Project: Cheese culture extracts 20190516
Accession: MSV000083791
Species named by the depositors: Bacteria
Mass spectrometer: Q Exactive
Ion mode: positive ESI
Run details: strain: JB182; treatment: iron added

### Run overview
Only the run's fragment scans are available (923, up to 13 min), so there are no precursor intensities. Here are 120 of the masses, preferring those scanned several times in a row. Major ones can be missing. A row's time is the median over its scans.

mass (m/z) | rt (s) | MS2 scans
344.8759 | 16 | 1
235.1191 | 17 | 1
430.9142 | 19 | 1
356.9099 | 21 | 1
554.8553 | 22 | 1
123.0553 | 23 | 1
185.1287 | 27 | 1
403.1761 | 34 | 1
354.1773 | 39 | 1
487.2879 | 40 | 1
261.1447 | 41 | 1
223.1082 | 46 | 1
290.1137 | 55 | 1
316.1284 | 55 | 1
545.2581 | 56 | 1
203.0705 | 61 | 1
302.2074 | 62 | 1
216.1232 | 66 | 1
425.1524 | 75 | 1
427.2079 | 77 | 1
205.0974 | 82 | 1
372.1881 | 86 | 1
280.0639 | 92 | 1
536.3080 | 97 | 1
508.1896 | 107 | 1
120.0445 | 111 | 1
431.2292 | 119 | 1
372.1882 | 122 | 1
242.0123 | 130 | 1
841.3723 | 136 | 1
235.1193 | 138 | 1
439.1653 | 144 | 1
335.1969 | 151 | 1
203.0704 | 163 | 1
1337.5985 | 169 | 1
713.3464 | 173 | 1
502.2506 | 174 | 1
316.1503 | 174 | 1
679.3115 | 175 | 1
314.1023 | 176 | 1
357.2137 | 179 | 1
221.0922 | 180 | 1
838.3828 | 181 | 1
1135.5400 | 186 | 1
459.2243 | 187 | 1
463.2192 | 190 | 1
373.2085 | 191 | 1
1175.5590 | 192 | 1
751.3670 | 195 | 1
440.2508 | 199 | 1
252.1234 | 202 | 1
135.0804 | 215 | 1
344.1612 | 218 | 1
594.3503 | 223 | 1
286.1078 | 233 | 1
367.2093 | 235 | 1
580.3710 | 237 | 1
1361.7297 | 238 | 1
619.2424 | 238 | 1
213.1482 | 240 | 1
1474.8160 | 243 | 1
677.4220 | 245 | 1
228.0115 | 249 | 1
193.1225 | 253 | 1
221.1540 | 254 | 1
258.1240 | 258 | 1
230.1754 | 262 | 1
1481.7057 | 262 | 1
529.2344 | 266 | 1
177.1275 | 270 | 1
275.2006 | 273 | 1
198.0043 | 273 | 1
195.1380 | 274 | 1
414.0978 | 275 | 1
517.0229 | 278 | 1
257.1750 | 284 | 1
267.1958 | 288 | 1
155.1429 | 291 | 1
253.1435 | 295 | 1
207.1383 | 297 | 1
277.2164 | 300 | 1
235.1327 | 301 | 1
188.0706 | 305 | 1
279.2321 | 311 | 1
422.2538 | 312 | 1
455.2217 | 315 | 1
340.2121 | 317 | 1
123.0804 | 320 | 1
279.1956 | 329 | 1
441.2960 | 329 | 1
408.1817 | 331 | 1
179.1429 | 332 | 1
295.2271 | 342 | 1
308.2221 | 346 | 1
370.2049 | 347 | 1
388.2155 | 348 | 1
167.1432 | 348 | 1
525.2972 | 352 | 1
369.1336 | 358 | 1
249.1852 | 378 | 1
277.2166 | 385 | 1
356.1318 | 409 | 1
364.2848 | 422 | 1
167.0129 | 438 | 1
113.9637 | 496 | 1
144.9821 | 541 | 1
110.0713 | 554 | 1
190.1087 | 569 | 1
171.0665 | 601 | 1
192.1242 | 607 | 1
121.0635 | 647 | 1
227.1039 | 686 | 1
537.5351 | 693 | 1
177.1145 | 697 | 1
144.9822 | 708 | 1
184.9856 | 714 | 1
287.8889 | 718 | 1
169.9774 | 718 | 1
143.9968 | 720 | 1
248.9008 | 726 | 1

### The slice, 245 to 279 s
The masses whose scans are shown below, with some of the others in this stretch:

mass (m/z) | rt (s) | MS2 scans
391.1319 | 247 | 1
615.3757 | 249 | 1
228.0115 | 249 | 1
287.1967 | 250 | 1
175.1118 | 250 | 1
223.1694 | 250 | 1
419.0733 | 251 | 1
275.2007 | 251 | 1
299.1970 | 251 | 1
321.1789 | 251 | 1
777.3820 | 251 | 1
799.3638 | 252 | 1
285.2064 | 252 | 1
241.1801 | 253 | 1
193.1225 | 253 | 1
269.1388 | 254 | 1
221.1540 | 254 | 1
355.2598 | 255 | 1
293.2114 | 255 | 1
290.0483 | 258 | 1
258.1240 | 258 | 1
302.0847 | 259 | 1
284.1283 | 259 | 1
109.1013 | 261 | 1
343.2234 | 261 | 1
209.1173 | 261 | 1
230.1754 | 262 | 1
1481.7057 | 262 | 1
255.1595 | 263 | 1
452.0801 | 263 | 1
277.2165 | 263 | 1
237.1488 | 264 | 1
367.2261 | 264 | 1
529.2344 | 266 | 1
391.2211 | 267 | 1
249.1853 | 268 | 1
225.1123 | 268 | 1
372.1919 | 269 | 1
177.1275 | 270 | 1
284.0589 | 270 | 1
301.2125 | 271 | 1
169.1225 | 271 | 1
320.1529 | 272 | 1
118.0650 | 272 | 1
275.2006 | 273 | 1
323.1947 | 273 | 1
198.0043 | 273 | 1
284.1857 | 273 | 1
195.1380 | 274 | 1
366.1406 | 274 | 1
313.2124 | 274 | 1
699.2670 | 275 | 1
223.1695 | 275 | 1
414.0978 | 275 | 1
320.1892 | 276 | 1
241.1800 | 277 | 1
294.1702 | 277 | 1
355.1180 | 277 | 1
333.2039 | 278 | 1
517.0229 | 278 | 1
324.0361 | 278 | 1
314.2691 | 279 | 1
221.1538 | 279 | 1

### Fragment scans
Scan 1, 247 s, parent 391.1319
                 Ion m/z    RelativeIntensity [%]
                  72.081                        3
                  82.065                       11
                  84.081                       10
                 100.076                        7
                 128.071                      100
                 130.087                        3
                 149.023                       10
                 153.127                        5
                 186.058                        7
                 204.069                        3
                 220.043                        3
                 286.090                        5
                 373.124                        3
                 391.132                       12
Formula candidates: C19H23N2O5S+ 0.60. The first would be C19H22N2O5S as [M+H]+. Under C19H23N2O5S+: assigned product ions: 286.090 C16H16NO2S+, 186.058 C8H12NO2S+, 153.127 C10H17O+, 149.023 C8H5O3+, 128.071 C6H10NO2+, 100.076 C5H10NO+, 84.081 C5H10N+, 82.065 C5H8N+. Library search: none.

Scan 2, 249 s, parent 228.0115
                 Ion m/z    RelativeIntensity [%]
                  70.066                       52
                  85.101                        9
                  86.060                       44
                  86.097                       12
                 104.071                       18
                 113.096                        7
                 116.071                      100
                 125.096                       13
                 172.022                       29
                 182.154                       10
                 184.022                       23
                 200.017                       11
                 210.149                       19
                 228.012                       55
Mass differences fit CO to 200.017, CO2 to 184.022. No confident formula. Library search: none.

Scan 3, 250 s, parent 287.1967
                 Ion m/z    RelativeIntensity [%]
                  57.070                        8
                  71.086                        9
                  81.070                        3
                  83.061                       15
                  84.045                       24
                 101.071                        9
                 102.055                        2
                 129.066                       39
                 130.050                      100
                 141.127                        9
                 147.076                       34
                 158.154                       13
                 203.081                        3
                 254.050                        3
C14H27N2O4+; most likely C14H26N2O4 as [M+H]+. No structure assigned. Likely class: Carboxylic acids and derivatives.
Peak formulas, by exact mass: m/z 158.154 C9H20NO+; m/z 147.076 C5H11N2O3+; m/z 141.127 C9H17O+; m/z 130.050 C5H8NO3+; m/z 129.066 C5H9N2O2+; m/z 101.071 C4H9N2O+; m/z 84.045 C4H6NO+; m/z 83.061 C4H7N2+; m/z 71.086 C5H11+; m/z 57.070 C4H9+

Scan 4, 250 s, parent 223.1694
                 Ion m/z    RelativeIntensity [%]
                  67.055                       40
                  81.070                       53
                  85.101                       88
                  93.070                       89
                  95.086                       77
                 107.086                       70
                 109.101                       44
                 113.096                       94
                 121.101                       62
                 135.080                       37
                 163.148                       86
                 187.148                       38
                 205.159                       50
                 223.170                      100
The ion is C14H23O2+.
Peak formulas, by exact mass: m/z 223.170 precursor; m/z 205.159 C14H21O+; m/z 187.148 C14H19+; m/z 163.148 C12H19+; m/z 135.080 C9H11O+; m/z 121.101 C9H13+; m/z 113.096 C7H13O+; m/z 109.101 C8H13+; m/z 107.086 C8H11+; m/z 95.086 C7H11+; m/z 93.070 C7H9+; m/z 85.101 C6H13+; m/z 81.070 C6H9+; m/z 67.055 C5H7+

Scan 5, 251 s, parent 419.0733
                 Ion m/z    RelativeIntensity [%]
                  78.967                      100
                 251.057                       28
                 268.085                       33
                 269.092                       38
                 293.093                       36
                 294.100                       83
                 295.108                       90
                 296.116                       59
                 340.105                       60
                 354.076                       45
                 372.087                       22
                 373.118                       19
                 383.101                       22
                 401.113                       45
Formula candidates: C19H19N2O5S2+ 0.49. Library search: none.

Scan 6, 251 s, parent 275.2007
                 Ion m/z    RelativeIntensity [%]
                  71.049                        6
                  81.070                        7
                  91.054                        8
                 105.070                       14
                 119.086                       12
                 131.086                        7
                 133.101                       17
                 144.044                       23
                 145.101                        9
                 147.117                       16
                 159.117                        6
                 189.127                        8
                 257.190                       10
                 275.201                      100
The ion is C18H27O2+. Likely class: Fatty Acyls.
Peak formulas, by exact mass: m/z 275.201 precursor; m/z 257.190 C18H25O+; m/z 189.127 C13H17O+; m/z 159.117 C12H15+; m/z 147.117 C11H15+; m/z 145.101 C11H13+; m/z 133.101 C10H13+; m/z 131.086 C10H11+; m/z 119.086 C9H11+; m/z 105.070 C8H9+; m/z 91.054 C7H7+; m/z 81.070 C6H9+; m/z 71.049 C4H7O+

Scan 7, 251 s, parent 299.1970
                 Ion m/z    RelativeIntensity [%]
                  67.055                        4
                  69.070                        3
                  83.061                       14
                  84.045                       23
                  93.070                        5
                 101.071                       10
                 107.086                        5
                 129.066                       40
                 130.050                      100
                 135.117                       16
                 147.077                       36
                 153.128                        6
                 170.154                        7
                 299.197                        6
The ion is C15H27N2O4+. Likely class: Carboxylic acids and derivatives.
Peak formulas, by exact mass: m/z 299.197 precursor; m/z 170.154 C10H20NO+; m/z 153.128 C10H17O+; m/z 147.077 C5H11N2O3+; m/z 135.117 C10H15+; m/z 130.050 C5H8NO3+; m/z 129.066 C5H9N2O2+; m/z 107.086 C8H11+; m/z 101.071 C4H9N2O+; m/z 93.070 C7H9+; m/z 84.045 C4H6NO+; m/z 83.061 C4H7N2+

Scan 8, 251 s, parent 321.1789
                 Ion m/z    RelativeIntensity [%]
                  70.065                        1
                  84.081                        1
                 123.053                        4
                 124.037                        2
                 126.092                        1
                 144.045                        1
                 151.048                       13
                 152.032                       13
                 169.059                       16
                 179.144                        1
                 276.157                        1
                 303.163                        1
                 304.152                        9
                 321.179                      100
C15H26N2NaO4+; most likely C15H26N2O4 as [M+Na]+. No structure assigned. Likely class: Carboxylic acids and derivatives.
Peak formulas, by exact mass: m/z 321.179 precursor; m/z 304.152 C15H23NNaO4+; m/z 276.157 C14H23NNaO3+; m/z 169.059 C5H10N2NaO3+; m/z 152.032 C5H7NNaO3+; m/z 151.048 C5H8N2NaO2+; m/z 126.092 C7H12NO+; m/z 124.037 C4H7NNaO2+; m/z 123.053 C4H8N2NaO+; m/z 84.081 C5H10N+; m/z 70.065 C4H8N+

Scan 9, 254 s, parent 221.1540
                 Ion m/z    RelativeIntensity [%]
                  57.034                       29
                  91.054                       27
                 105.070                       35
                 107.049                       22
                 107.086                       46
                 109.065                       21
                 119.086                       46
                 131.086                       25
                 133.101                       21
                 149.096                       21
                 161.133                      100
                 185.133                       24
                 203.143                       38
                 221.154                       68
The ion is C14H21O2+.
Peak formulas, by exact mass: m/z 221.154 precursor; m/z 203.143 C14H19O+; m/z 185.133 C14H17+; m/z 161.133 C12H17+; m/z 149.096 C10H13O+; m/z 133.101 C10H13+; m/z 131.086 C10H11+; m/z 119.086 C9H11+; m/z 109.065 C7H9O+; m/z 107.086 C8H11+; m/z 107.049 C7H7O+; m/z 105.070 C8H9+; m/z 91.054 C7H7+; m/z 57.034 C3H5O+

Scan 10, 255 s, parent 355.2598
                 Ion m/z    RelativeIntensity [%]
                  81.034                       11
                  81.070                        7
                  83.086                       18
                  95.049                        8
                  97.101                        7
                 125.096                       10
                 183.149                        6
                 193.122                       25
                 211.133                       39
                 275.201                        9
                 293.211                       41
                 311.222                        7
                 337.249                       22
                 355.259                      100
Best ion formula, uncertain: C19H35N2O4+. This spectrum alone may not be enough to confirm it.
Peak formulas, by exact mass: m/z 355.259 precursor; m/z 337.249 C19H33N2O3+; m/z 311.222 C18H31O4+; m/z 293.211 C18H29O3+; m/z 275.201 C18H27O2+; m/z 211.133 C12H19O3+; m/z 193.122 C12H17O2+; m/z 183.149 C10H19N2O+; m/z 125.096 C8H13O+; m/z 97.101 C7H13+; m/z 95.049 C6H7O+; m/z 83.086 C6H11+; m/z 81.070 C6H9+; m/z 81.034 C5H5O+

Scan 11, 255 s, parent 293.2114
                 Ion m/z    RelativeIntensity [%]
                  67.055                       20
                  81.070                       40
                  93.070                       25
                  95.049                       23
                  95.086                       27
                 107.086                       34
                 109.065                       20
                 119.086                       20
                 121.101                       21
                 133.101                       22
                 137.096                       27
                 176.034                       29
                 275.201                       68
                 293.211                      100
The ion is C18H29O3+. Likely class: Fatty Acyls.
Peak formulas, by exact mass: m/z 293.211 precursor; m/z 275.201 C18H27O2+; m/z 137.096 C9H13O+; m/z 133.101 C10H13+; m/z 121.101 C9H13+; m/z 119.086 C9H11+; m/z 109.065 C7H9O+; m/z 107.086 C8H11+; m/z 95.086 C7H11+; m/z 95.049 C6H7O+; m/z 93.070 C7H9+; m/z 81.070 C6H9+; m/z 67.055 C5H7+

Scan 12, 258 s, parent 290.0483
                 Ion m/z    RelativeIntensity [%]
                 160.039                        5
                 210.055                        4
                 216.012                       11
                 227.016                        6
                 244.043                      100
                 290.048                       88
C14H12NO4S+; most likely C14H11NO4S as [M+H]+. No structure assigned.
Peak formulas, by exact mass: m/z 290.048 precursor; m/z 244.043 C13H10NO2S+; m/z 227.016 C13H7O2S+; m/z 216.012 C11H6NO2S+; m/z 210.055 C13H8NO2+; m/z 160.039 C9H6NO2+

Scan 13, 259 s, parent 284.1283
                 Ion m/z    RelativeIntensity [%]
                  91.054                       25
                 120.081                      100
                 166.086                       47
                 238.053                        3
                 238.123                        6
[M+H]+ of C17H17NO3; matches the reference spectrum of O=C(Cc1ccccc1)NC(Cc1ccccc1)C(=O)O. Belongs to Organic acids and derivatives / Carboxylic acids and derivatives.
Peak formulas, by exact mass: m/z 238.123 C16H16NO+; m/z 166.086 C9H12NO2+ (*NC(Cc1ccccc1)C(=O)O); m/z 120.081 C8H10N+ phenylalanine immonium; m/z 91.054 C7H7+ benzyl/tropylium

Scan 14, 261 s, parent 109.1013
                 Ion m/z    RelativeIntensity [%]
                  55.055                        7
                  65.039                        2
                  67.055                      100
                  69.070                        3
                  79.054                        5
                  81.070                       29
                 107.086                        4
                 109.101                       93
The ion is C8H13+.
Peak formulas, by exact mass: m/z 109.101 precursor; m/z 81.070 C6H9+; m/z 79.054 C6H7+; m/z 67.055 C5H7+; m/z 55.055 C4H7+

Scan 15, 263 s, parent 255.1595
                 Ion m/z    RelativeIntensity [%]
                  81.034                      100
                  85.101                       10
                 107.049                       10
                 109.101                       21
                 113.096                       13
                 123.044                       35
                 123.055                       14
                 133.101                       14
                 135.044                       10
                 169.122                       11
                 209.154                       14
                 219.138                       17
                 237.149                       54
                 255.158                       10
Best ion formula, uncertain: C14H23O4+.
Peak formulas, by exact mass: m/z 255.158 precursor; m/z 237.149 C14H21O3+; m/z 219.138 C14H19O2+; m/z 209.154 C13H21O2+; m/z 169.122 C10H17O2+; m/z 135.044 C8H7O2+; m/z 133.101 C10H13+; m/z 123.044 C7H7O2+; m/z 113.096 C7H13O+; m/z 109.101 C8H13+; m/z 107.049 C7H7O+; m/z 85.101 C6H13+; m/z 81.034 C5H5O+

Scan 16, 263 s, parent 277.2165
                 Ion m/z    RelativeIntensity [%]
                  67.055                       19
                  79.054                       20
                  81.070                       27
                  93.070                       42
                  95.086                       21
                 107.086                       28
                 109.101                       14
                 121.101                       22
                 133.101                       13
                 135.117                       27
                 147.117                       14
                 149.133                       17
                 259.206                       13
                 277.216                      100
The ion is C18H29O2+.
Peak formulas, by exact mass: m/z 277.216 precursor; m/z 259.206 C18H27O+; m/z 149.133 C11H17+; m/z 147.117 C11H15+; m/z 135.117 C10H15+; m/z 133.101 C10H13+; m/z 121.101 C9H13+; m/z 109.101 C8H13+; m/z 107.086 C8H11+; m/z 95.086 C7H11+; m/z 93.070 C7H9+; m/z 81.070 C6H9+; m/z 79.054 C6H7+; m/z 67.055 C5H7+

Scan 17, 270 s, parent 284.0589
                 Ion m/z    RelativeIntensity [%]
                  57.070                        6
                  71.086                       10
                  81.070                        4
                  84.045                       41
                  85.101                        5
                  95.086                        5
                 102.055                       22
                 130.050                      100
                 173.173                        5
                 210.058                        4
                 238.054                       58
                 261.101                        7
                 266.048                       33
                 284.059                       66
C12H14NO5S+; most likely C12H13NO5S as [M+H]+. No structure assigned.
Peak formulas, by exact mass: m/z 284.059 precursor; m/z 266.048 C12H12NO4S+; m/z 238.054 C11H12NO3S+; m/z 210.058 C10H12NO2S+; m/z 130.050 C5H8NO3+; m/z 102.055 C4H8NO2+; m/z 95.086 C7H11+; m/z 84.045 C4H6NO+; m/z 81.070 C6H9+; m/z 57.070 C4H9+

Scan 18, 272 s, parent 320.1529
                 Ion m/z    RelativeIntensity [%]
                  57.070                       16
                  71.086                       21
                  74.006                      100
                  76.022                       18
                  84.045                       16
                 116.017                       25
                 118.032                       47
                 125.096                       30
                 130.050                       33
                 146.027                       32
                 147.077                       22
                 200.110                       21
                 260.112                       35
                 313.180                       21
C14H26NO5S+; most likely C14H25NO5S as [M+H]+. No structure assigned.
Ranked candidates for C14H25NO5S [M+H]+: CCCCCC(O)C(CC=O)SCC(NC(C)=O)C(=O)O (22%); CCCCCC1OC(O)CC1SCC(NC(C)=O)C(=O)O (20%); none of these (58%)
Peak formulas, by exact mass: m/z 200.110 C10H18NOS+; m/z 146.027 C5H8NO2S+; m/z 130.050 C5H8NO3+; m/z 125.096 C8H13O+; m/z 118.032 C4H8NOS+; m/z 116.017 C4H6NOS+; m/z 84.045 C4H6NO+; m/z 76.022 C2H6NS+; m/z 74.006 C2H4NS+; m/z 71.086 C5H11+; m/z 57.070 C4H9+

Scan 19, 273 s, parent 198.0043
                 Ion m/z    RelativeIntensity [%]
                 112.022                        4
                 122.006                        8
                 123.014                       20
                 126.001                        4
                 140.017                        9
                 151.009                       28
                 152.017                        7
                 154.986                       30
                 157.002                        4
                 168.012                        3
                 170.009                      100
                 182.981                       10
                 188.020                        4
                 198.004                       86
The ion is C8H8NOS2+.
Peak formulas, by exact mass: m/z 198.004 precursor; m/z 182.981 C7H5NOS2+•; m/z 170.009 C7H8NS2+; m/z 154.986 C6H5NS2+•; m/z 152.017 C7H6NOS+; m/z 151.009 C7H5NOS+•; m/z 140.017 C6H6NOS+; m/z 123.014 C6H5NS+•; m/z 122.006 C6H4NS+

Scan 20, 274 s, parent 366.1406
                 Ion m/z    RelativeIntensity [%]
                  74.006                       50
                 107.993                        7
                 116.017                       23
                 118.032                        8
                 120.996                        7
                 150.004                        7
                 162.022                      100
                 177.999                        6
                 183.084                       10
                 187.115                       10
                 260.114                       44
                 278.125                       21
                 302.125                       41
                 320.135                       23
C15H28NO5S2+; most likely C15H27NO5S2 as [M+H]+. No structure assigned. Likely class: Carboxylic acids and derivatives.
Ranked candidates for C15H27NO5S2 [M+H]+: CC(=O)NC(CSSCCCCCCCCCC(=O)O)C(=O)O (in silico) (18%); none of these (82%)
Peak formulas, by exact mass: m/z 320.135 C14H26NO3S2+; m/z 302.125 C14H24NO2S2+; m/z 278.125 C12H24NO2S2+; m/z 260.114 C12H22NOS2+; m/z 187.115 C10H19OS+; m/z 183.084 C10H15OS+; m/z 177.999 C5H8NO2S2+; m/z 162.022 C5H8NO3S+; m/z 150.004 C4H8NOS2+; m/z 120.996 C3H5O3S+; m/z 118.032 C4H8NOS+; m/z 116.017 C4H6NOS+; m/z 74.006 C2H4NS+

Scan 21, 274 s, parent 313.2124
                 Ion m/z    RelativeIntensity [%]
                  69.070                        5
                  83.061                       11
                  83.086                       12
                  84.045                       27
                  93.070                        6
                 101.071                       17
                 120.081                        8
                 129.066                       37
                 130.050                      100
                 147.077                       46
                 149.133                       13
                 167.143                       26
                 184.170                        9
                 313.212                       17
The ion is C16H29N2O4+. Likely class: Carboxylic acids and derivatives.
Peak formulas, by exact mass: m/z 313.212 precursor; m/z 184.170 C11H22NO+; m/z 167.143 C11H19O+; m/z 149.133 C11H17+; m/z 147.077 C5H11N2O3+; m/z 130.050 C5H8NO3+; m/z 129.066 C5H9N2O2+; m/z 120.081 C8H10N+; m/z 101.071 C4H9N2O+; m/z 93.070 C7H9+; m/z 84.045 C4H6NO+; m/z 83.086 C6H11+; m/z 83.061 C4H7N2+; m/z 69.070 C5H9+

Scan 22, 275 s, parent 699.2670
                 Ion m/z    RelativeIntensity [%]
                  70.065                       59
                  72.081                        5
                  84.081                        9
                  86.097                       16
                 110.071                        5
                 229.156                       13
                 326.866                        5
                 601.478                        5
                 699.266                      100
Low-mass fragments fit 110.071 C5H8N3+, 86.097 C5H12N+, 84.081 C5H10N+, 72.081 C4H10N+, 70.065 C4H8N+. No confident formula. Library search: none.

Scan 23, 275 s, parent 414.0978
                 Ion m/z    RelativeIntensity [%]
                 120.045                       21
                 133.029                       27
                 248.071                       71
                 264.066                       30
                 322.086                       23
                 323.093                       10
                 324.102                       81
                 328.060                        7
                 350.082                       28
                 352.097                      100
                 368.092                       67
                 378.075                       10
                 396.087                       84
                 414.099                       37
The ion is C24H16NO6+.
Peak formulas, by exact mass: m/z 414.099 precursor; m/z 396.087 C24H14NO5+; m/z 368.092 C23H14NO4+; m/z 352.097 C23H14NO3+; m/z 350.082 C23H12NO3+; m/z 324.102 C22H14NO2+; m/z 322.086 C22H12NO2+; m/z 264.066 C16H10NO3+; m/z 248.071 C16H10NO2+; m/z 133.029 C8H5O2+; m/z 120.045 C7H6NO+

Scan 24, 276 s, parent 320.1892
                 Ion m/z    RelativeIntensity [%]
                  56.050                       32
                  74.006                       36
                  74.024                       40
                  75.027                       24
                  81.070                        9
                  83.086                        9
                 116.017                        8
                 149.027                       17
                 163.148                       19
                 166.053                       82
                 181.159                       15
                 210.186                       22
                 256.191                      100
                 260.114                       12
C15H30NO4S+; most likely C15H29NO4S as [M+H]+. No structure assigned. Likely class: Carboxylic acids and derivatives.
Ranked candidates for C15H29NO4S [M+H]+: 2-(decanoylamino)-4-methylsulfinylbutanoic acid, CCCCCCCCCC(=O)NC(CCS(C)=O)C(=O)O (in silico) (12%); none of these (88%)
Peak formulas, by exact mass: m/z 256.191 C14H26NO3+; m/z 210.186 C13H24NO+; m/z 181.159 C12H21O+; m/z 166.053 C5H12NO3S+; m/z 163.148 C12H19+; m/z 149.027 C5H9O3S+; m/z 116.017 C4H6NOS+; m/z 83.086 C6H11+; m/z 81.070 C6H9+; m/z 75.027 C3H7S+; m/z 74.024 C2H4NO2+; m/z 74.006 C2H4NS+; m/z 56.050 C3H6N+

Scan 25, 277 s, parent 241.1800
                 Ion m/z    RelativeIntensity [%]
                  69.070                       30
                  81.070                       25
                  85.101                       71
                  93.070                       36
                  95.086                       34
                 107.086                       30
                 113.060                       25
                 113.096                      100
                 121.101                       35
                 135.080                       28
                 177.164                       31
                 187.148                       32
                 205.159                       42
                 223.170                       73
The ion is C14H25O3+.
Peak formulas, by exact mass: m/z 223.170 C14H23O2+; m/z 205.159 C14H21O+; m/z 187.148 C14H19+; m/z 177.164 C13H21+; m/z 121.101 C9H13+; m/z 113.096 C7H13O+; m/z 113.060 C6H9O2+; m/z 107.086 C8H11+; m/z 95.086 C7H11+; m/z 93.070 C7H9+; m/z 85.101 C6H13+; m/z 81.070 C6H9+; m/z 69.070 C5H9+

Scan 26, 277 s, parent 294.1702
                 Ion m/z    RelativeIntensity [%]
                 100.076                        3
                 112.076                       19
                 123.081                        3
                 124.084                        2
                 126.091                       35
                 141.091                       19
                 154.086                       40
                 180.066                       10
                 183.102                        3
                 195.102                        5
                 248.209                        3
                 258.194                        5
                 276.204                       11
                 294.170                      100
The ion is C16H24NO4+.
Peak formulas, by exact mass: m/z 294.170 precursor; m/z 195.102 C11H15O3+; m/z 183.102 C10H15O3+; m/z 180.066 C9H10NO3+; m/z 154.086 C8H12NO2+; m/z 141.091 C8H13O2+; m/z 126.091 C7H12NO+; m/z 123.081 C8H11O+; m/z 112.076 C6H10NO+; m/z 100.076 C5H10NO+

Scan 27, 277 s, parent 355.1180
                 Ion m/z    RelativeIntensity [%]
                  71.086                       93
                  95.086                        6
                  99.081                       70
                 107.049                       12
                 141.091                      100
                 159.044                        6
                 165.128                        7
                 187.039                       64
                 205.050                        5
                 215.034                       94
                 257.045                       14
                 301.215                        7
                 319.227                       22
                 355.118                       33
C20H19O6+; most likely C20H18O6 as [M+H]+. No structure assigned.
Peak formulas, by exact mass: m/z 355.118 precursor; m/z 257.045 C14H9O5+; m/z 215.034 C12H7O4+; m/z 205.050 C11H9O4+; m/z 187.039 C11H7O3+; m/z 159.044 C10H7O2+; m/z 141.091 C8H13O2+; m/z 107.049 C7H7O+; m/z 99.081 C6H11O+; m/z 95.086 C7H11+; m/z 71.086 C5H11+

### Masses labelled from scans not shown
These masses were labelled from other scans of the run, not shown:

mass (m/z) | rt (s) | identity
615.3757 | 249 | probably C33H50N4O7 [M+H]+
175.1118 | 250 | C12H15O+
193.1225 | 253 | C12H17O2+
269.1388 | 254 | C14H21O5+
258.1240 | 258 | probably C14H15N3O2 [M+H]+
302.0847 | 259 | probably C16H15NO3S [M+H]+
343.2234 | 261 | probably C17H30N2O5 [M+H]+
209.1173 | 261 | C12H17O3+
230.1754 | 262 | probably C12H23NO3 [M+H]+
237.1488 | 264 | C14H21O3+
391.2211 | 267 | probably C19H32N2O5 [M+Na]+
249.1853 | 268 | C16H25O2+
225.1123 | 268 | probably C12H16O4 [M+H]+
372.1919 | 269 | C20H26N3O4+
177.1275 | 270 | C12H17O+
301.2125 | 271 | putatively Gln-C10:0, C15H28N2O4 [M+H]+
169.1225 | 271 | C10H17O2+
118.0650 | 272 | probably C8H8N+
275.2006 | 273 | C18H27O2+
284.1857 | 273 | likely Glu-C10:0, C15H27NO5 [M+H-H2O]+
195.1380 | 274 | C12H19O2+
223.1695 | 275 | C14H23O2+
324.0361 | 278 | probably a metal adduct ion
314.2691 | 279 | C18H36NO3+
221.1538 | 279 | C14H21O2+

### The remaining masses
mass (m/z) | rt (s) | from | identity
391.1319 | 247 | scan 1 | unassigned
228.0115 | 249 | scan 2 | unassigned
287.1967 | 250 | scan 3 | probably C14H26N2O4 [M+H]+
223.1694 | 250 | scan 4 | C14H23O2+
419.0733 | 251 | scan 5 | unassigned
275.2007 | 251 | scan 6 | C18H27O2+
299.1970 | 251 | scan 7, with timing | probably [M+H]+ of the molecule that gives 321.1789 (C15H26N2O4)
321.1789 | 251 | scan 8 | probably C15H26N2O4 [M+Na]+
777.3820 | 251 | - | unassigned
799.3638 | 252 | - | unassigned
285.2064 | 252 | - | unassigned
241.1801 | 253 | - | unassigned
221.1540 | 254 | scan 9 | C14H21O2+
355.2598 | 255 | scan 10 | tentatively C19H35N2O4+
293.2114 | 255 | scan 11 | C18H29O3+
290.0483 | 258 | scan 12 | probably C14H11NO4S [M+H]+
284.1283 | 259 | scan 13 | putatively O=C(Cc1ccccc1)NC(Cc1ccccc1)C(=O)O, C17H17NO3 [M+H]+
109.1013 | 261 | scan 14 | C8H13+
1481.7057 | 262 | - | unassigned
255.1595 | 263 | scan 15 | tentatively C14H23O4+
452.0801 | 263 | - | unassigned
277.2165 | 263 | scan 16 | C18H29O2+
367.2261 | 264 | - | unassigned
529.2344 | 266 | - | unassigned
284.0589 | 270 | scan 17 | probably C12H13NO5S [M+H]+
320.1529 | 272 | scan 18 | probably C14H25NO5S [M+H]+
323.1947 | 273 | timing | probably [M+Na]+ of the molecule that gives 301.2125 (putatively Gln-C10:0)
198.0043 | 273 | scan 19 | C8H8NOS2+
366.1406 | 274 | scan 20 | probably C15H27NO5S2 [M+H]+
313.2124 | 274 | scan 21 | C16H29N2O4+
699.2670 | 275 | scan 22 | unassigned
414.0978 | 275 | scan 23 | C24H16NO6+
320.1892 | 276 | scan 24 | probably C15H29NO4S [M+H]+
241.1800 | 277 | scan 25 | C14H25O3+
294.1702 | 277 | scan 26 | C16H24NO4+
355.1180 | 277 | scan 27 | probably C20H18O6 [M+H]+
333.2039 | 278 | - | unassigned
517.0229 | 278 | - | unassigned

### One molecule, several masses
- At 251 s, 2 masses probably come from one molecule, C15H26N2O4: 321.1789 [M+Na]+ and 299.1970 [M+H]+.
- At 271 s, 2 masses probably come from one molecule, putatively Gln-C10:0 (C15H28N2O4): 301.2125 [M+H]+ and 323.1947 [M+Na]+.